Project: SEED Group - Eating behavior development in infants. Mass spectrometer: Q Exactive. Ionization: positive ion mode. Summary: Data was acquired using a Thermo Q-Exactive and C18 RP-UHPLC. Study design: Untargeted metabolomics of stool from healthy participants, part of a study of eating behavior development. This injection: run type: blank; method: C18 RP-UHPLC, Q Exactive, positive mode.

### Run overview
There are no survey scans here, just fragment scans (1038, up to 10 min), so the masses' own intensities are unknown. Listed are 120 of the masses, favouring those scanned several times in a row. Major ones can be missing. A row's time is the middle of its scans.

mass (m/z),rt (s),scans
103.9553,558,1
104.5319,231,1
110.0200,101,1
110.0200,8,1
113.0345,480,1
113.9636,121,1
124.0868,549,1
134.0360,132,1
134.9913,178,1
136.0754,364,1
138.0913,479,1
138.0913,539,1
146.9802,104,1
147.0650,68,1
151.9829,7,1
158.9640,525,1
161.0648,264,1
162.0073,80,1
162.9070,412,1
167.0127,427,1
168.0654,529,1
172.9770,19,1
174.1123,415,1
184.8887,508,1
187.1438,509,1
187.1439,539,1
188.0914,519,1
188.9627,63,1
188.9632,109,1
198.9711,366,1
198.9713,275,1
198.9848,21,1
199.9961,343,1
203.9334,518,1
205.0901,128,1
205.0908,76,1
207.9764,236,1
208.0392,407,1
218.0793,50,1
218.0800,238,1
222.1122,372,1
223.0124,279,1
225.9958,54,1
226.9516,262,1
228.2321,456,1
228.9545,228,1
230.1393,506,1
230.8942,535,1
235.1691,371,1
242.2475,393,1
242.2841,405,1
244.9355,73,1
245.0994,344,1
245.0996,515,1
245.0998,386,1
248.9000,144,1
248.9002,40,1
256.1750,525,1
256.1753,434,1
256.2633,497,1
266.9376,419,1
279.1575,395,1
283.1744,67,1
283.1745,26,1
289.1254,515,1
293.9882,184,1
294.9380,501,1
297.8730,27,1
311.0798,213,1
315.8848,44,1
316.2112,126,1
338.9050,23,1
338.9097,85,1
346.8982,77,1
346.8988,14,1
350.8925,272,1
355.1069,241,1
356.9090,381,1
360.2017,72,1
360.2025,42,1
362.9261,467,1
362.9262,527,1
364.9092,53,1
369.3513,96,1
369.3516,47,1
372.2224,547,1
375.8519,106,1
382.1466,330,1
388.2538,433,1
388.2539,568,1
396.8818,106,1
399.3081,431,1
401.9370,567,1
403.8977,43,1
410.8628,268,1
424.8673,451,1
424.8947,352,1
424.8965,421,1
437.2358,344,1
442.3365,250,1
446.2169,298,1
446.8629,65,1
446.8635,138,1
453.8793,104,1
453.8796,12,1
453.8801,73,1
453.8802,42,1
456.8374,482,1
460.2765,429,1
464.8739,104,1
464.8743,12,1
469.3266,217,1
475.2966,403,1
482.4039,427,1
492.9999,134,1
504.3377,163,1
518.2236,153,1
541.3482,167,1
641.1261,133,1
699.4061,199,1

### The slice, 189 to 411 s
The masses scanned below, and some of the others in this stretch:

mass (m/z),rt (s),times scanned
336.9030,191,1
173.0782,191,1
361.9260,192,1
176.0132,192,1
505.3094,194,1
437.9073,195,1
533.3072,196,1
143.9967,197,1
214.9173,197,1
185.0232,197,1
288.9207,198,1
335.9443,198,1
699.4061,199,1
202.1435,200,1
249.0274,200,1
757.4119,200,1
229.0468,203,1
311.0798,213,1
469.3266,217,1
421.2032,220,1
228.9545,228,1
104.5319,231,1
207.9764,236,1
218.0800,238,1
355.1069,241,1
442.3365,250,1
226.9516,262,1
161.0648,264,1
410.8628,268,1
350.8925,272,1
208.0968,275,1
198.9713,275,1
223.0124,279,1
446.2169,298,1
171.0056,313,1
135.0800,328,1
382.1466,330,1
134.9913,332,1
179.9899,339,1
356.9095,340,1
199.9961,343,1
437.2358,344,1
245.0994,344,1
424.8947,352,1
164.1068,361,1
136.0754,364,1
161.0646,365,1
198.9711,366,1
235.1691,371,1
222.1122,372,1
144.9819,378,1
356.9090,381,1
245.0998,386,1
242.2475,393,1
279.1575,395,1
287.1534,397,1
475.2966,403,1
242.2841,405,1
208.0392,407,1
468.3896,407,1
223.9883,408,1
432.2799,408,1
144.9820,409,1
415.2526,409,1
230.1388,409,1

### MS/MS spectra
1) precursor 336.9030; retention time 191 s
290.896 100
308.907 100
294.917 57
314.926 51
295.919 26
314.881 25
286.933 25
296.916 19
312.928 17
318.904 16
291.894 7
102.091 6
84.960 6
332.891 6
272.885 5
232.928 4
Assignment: Likely inorganic or metal-containing ion.

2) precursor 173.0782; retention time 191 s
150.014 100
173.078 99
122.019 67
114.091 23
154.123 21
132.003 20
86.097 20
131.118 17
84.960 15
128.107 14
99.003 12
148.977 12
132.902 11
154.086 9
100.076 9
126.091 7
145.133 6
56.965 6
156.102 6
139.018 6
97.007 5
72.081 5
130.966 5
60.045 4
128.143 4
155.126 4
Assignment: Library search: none. No confident formula.

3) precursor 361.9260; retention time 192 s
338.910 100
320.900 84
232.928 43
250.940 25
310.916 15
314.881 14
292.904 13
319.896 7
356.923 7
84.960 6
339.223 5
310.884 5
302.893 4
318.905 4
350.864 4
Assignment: Likely inorganic or metal-containing ion.

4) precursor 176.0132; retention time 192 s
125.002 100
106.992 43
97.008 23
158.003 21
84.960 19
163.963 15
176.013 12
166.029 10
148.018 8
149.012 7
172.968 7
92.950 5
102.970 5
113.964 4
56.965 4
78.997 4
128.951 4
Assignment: Reads as calcium adduct ion (CaC6H6N3O+).

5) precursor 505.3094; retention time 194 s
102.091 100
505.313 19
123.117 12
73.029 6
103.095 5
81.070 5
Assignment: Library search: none. Candidate ion formulas, none certain: C28H45N2O4S+ 0.33. By mass alone: 123.117 C9H15+, 102.091 C5H12NO+, 73.029 C3H5O2+.

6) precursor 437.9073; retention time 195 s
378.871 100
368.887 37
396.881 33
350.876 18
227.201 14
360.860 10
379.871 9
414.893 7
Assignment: Likely inorganic or metal-containing ion.

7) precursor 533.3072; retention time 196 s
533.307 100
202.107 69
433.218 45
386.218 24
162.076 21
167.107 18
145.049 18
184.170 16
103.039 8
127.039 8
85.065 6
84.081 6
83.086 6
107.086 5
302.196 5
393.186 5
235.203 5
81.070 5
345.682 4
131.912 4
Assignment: Tentative composition C23H47O13+. The selected precursor is its M+2 isotope peak.

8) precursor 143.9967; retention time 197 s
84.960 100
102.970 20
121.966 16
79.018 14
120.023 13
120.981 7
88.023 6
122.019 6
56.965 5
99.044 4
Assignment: Likely inorganic or metal-containing ion.

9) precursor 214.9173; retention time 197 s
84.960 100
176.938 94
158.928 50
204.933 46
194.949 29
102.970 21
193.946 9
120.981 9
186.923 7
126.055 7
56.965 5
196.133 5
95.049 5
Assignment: Likely inorganic or metal-containing ion.

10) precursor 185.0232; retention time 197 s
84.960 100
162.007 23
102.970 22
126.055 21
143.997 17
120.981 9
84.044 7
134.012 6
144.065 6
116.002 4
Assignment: Reads as calcium adduct ion (CaC5H9N2O3+).

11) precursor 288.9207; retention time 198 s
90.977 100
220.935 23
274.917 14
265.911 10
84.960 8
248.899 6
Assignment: Likely inorganic or metal-containing ion.

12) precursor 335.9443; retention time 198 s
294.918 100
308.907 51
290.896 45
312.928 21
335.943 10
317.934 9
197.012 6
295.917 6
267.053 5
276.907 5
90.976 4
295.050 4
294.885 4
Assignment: Likely inorganic or metal-containing ion.

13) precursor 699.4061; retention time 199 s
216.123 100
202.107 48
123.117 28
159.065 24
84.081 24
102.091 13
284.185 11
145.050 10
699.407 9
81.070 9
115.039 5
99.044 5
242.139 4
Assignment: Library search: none. No confident formula. By mass alone: 123.117 C9H15+, 115.039 C5H7O3+, 84.081 C5H10N+, 81.070 C6H9+. Commonly read as 84.081 (lysine or pipecolate immonium), though other structures fit.

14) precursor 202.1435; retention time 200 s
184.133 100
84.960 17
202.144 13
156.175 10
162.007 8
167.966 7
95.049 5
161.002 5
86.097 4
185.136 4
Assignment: Tentative composition C10H20NO3+.
Peaks:
- 86.097 = C5H12N+ (loss of C5H8O3)
- 95.049 = C6H7O+
- 184.133 = C10H18NO2+ (loss of H2O)
- 202.144 = C10H20NO3+ precursor

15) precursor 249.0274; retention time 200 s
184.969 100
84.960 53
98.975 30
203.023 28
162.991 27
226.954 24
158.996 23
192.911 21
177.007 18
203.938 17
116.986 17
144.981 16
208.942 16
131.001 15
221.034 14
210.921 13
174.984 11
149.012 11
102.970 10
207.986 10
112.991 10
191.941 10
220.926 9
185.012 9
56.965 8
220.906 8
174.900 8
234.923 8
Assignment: Likely inorganic or metal-containing ion.

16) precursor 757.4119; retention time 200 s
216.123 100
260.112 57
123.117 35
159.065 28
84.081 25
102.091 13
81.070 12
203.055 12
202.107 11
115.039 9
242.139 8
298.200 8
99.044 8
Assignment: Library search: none. Candidate ion formulas, none certain: C37H61N2O14+ 0.16. By mass alone: 123.117 C9H15+, 115.039 C5H7O3+, 102.091 C5H12NO+, 99.044 C5H7O2+, 84.081 C5H10N+, 81.070 C6H9+. Commonly read as 84.081 (lysine or pipecolate immonium), though other structures fit.

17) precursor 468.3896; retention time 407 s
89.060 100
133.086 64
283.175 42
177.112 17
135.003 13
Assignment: C24H54NO7+; most likely C24H50O7 as [M+NH4]+. No structure assigned.
Chance of each structure for C24H50O7 [M+NH4]+:
- Hexaethylene glycol monododecyl ether, CCCCCCCCCCCCOCCOCCOCCOCCOCCOCCO, p=15%
- CCCCCCCCCCC(C)OCCOCCOCCOCCOCCOCCO (in silico), p=5%
- CCCCCCCC(CCCC)OCCOCCOCCOCCOCCOCCO, p=4%
- none of these, p=76%
Peaks:
- 283.175 = C12H27O7+ (loss of C12H27N)

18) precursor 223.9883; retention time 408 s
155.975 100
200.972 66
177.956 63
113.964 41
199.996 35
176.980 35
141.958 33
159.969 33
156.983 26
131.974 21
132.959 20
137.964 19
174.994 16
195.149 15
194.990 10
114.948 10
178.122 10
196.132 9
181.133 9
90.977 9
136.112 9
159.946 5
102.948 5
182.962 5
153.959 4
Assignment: Likely inorganic or metal-containing ion.

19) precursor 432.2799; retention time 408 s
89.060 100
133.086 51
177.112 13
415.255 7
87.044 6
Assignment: [M+NH4]+ of C18H38O10, probably Nonaethylene glycol, OCCOCCOCCOCCOCCOCCOCCOCCOCCO.
Chance of each structure for C18H38O10 [M+NH4]+:
- Nonaethylene glycol, OCCOCCOCCOCCOCCOCCOCCOCCOCCO, p=88%
- none of these, p=12%
Peaks:
- 87.044 = C4H7O2+
- 89.060 = C4H9O2+ from *CCOCCO
- 133.086 = C6H13O3+ from *CCOCCOCCO
- 177.112 = C8H17O4+ from *CCOCCOCCOCCO
- 415.255 = C18H39O10+ (loss of NH3)

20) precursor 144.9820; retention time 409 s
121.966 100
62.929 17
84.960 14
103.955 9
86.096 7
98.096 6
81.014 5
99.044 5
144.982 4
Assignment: Likely inorganic or metal-containing ion.

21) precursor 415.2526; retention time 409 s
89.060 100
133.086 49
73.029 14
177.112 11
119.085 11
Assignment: [M+H]+ of C18H38O10, probably Nonaethylene glycol, OCCOCCOCCOCCOCCOCCOCCOCCOCCO. A better scan would help confirm this.
Chance of each structure for C18H38O10 [M+H]+:
- Nonaethylene glycol, OCCOCCOCCOCCOCCOCCOCCOCCOCCO, p=78%
- none of these, p=22%
Peaks:
- 73.029 = C3H5O2+
- 89.060 = C4H9O2+ from *CCOCCO
- 119.085 = C9H11+
- 133.086 = C6H13O3+ from *CCOCCOCCO
- 177.112 = C8H17O4+ from *CCOCCOCCOCCO

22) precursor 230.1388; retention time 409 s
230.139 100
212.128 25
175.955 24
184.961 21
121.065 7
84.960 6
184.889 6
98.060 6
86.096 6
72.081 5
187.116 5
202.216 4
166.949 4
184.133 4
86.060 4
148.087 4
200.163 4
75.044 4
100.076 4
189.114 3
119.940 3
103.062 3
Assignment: Tentative composition C11H20NO4+. A better scan would help confirm this.

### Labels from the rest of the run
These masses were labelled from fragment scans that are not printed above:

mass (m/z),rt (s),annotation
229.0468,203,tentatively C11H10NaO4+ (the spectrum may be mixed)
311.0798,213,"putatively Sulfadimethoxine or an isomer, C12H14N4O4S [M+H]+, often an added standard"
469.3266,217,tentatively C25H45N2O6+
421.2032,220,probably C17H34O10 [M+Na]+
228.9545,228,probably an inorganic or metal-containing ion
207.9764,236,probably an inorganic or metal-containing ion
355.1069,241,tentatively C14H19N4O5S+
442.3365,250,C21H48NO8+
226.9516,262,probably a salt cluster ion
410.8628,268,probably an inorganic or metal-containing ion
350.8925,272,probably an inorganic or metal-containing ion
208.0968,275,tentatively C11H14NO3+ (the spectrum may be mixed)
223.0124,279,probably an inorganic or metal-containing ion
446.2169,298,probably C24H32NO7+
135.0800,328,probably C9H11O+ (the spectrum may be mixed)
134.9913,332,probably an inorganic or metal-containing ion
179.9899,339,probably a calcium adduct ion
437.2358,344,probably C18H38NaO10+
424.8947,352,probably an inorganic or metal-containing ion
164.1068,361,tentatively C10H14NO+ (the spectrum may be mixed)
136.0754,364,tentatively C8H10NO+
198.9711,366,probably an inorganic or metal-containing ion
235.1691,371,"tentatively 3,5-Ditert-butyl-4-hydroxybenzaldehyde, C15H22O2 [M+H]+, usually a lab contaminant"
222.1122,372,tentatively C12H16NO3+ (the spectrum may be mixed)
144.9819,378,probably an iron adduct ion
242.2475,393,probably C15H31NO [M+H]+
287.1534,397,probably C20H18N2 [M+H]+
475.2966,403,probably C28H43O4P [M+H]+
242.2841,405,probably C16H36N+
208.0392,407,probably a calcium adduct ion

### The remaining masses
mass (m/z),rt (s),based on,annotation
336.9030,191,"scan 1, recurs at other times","probably an inorganic or metal-containing ion (perhaps background, or a peak's tail)"
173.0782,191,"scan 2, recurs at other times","unassigned (perhaps background, or a peak's tail)"
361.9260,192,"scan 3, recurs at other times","probably an inorganic or metal-containing ion (perhaps background, or a peak's tail)"
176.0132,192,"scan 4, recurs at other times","probably a calcium adduct ion (perhaps background, or a peak's tail)"
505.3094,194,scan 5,unassigned
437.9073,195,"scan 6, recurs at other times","probably an inorganic or metal-containing ion (perhaps background, or a peak's tail)"
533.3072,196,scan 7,perhaps an isotope peak of C23H47O13+
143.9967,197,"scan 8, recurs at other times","probably an inorganic or metal-containing ion (perhaps background, or a peak's tail)"
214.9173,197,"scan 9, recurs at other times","probably an inorganic or metal-containing ion (perhaps background, or a peak's tail)"
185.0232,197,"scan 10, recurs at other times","probably a calcium adduct ion (perhaps background, or a peak's tail)"
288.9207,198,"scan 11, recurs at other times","probably an inorganic or metal-containing ion (perhaps background, or a peak's tail)"
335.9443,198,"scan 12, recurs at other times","probably an inorganic or metal-containing ion (perhaps background, or a peak's tail)"
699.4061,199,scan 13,unassigned
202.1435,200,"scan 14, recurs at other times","tentatively C10H20NO3+ (perhaps background, or a peak's tail)"
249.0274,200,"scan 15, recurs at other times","probably an inorganic or metal-containing ion (perhaps background, or a peak's tail)"
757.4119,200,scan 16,unassigned
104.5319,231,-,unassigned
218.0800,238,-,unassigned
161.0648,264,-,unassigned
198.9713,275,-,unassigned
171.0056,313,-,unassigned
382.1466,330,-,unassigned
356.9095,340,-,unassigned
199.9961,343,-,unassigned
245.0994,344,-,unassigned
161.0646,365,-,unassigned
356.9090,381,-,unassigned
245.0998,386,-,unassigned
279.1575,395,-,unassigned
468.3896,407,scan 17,probably C24H50O7 [M+NH4]+
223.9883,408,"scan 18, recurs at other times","probably an inorganic or metal-containing ion (perhaps background, or a peak's tail)"
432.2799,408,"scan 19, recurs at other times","likely Nonaethylene glycol, C18H38O10 [M+NH4]+, usually a lab contaminant (perhaps background, or a peak's tail)"
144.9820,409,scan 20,probably an inorganic or metal-containing ion
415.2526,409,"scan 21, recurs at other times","likely Nonaethylene glycol, C18H38O10 [M+H]+, usually a lab contaminant (perhaps background, or a peak's tail)"
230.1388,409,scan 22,tentatively C11H20NO4+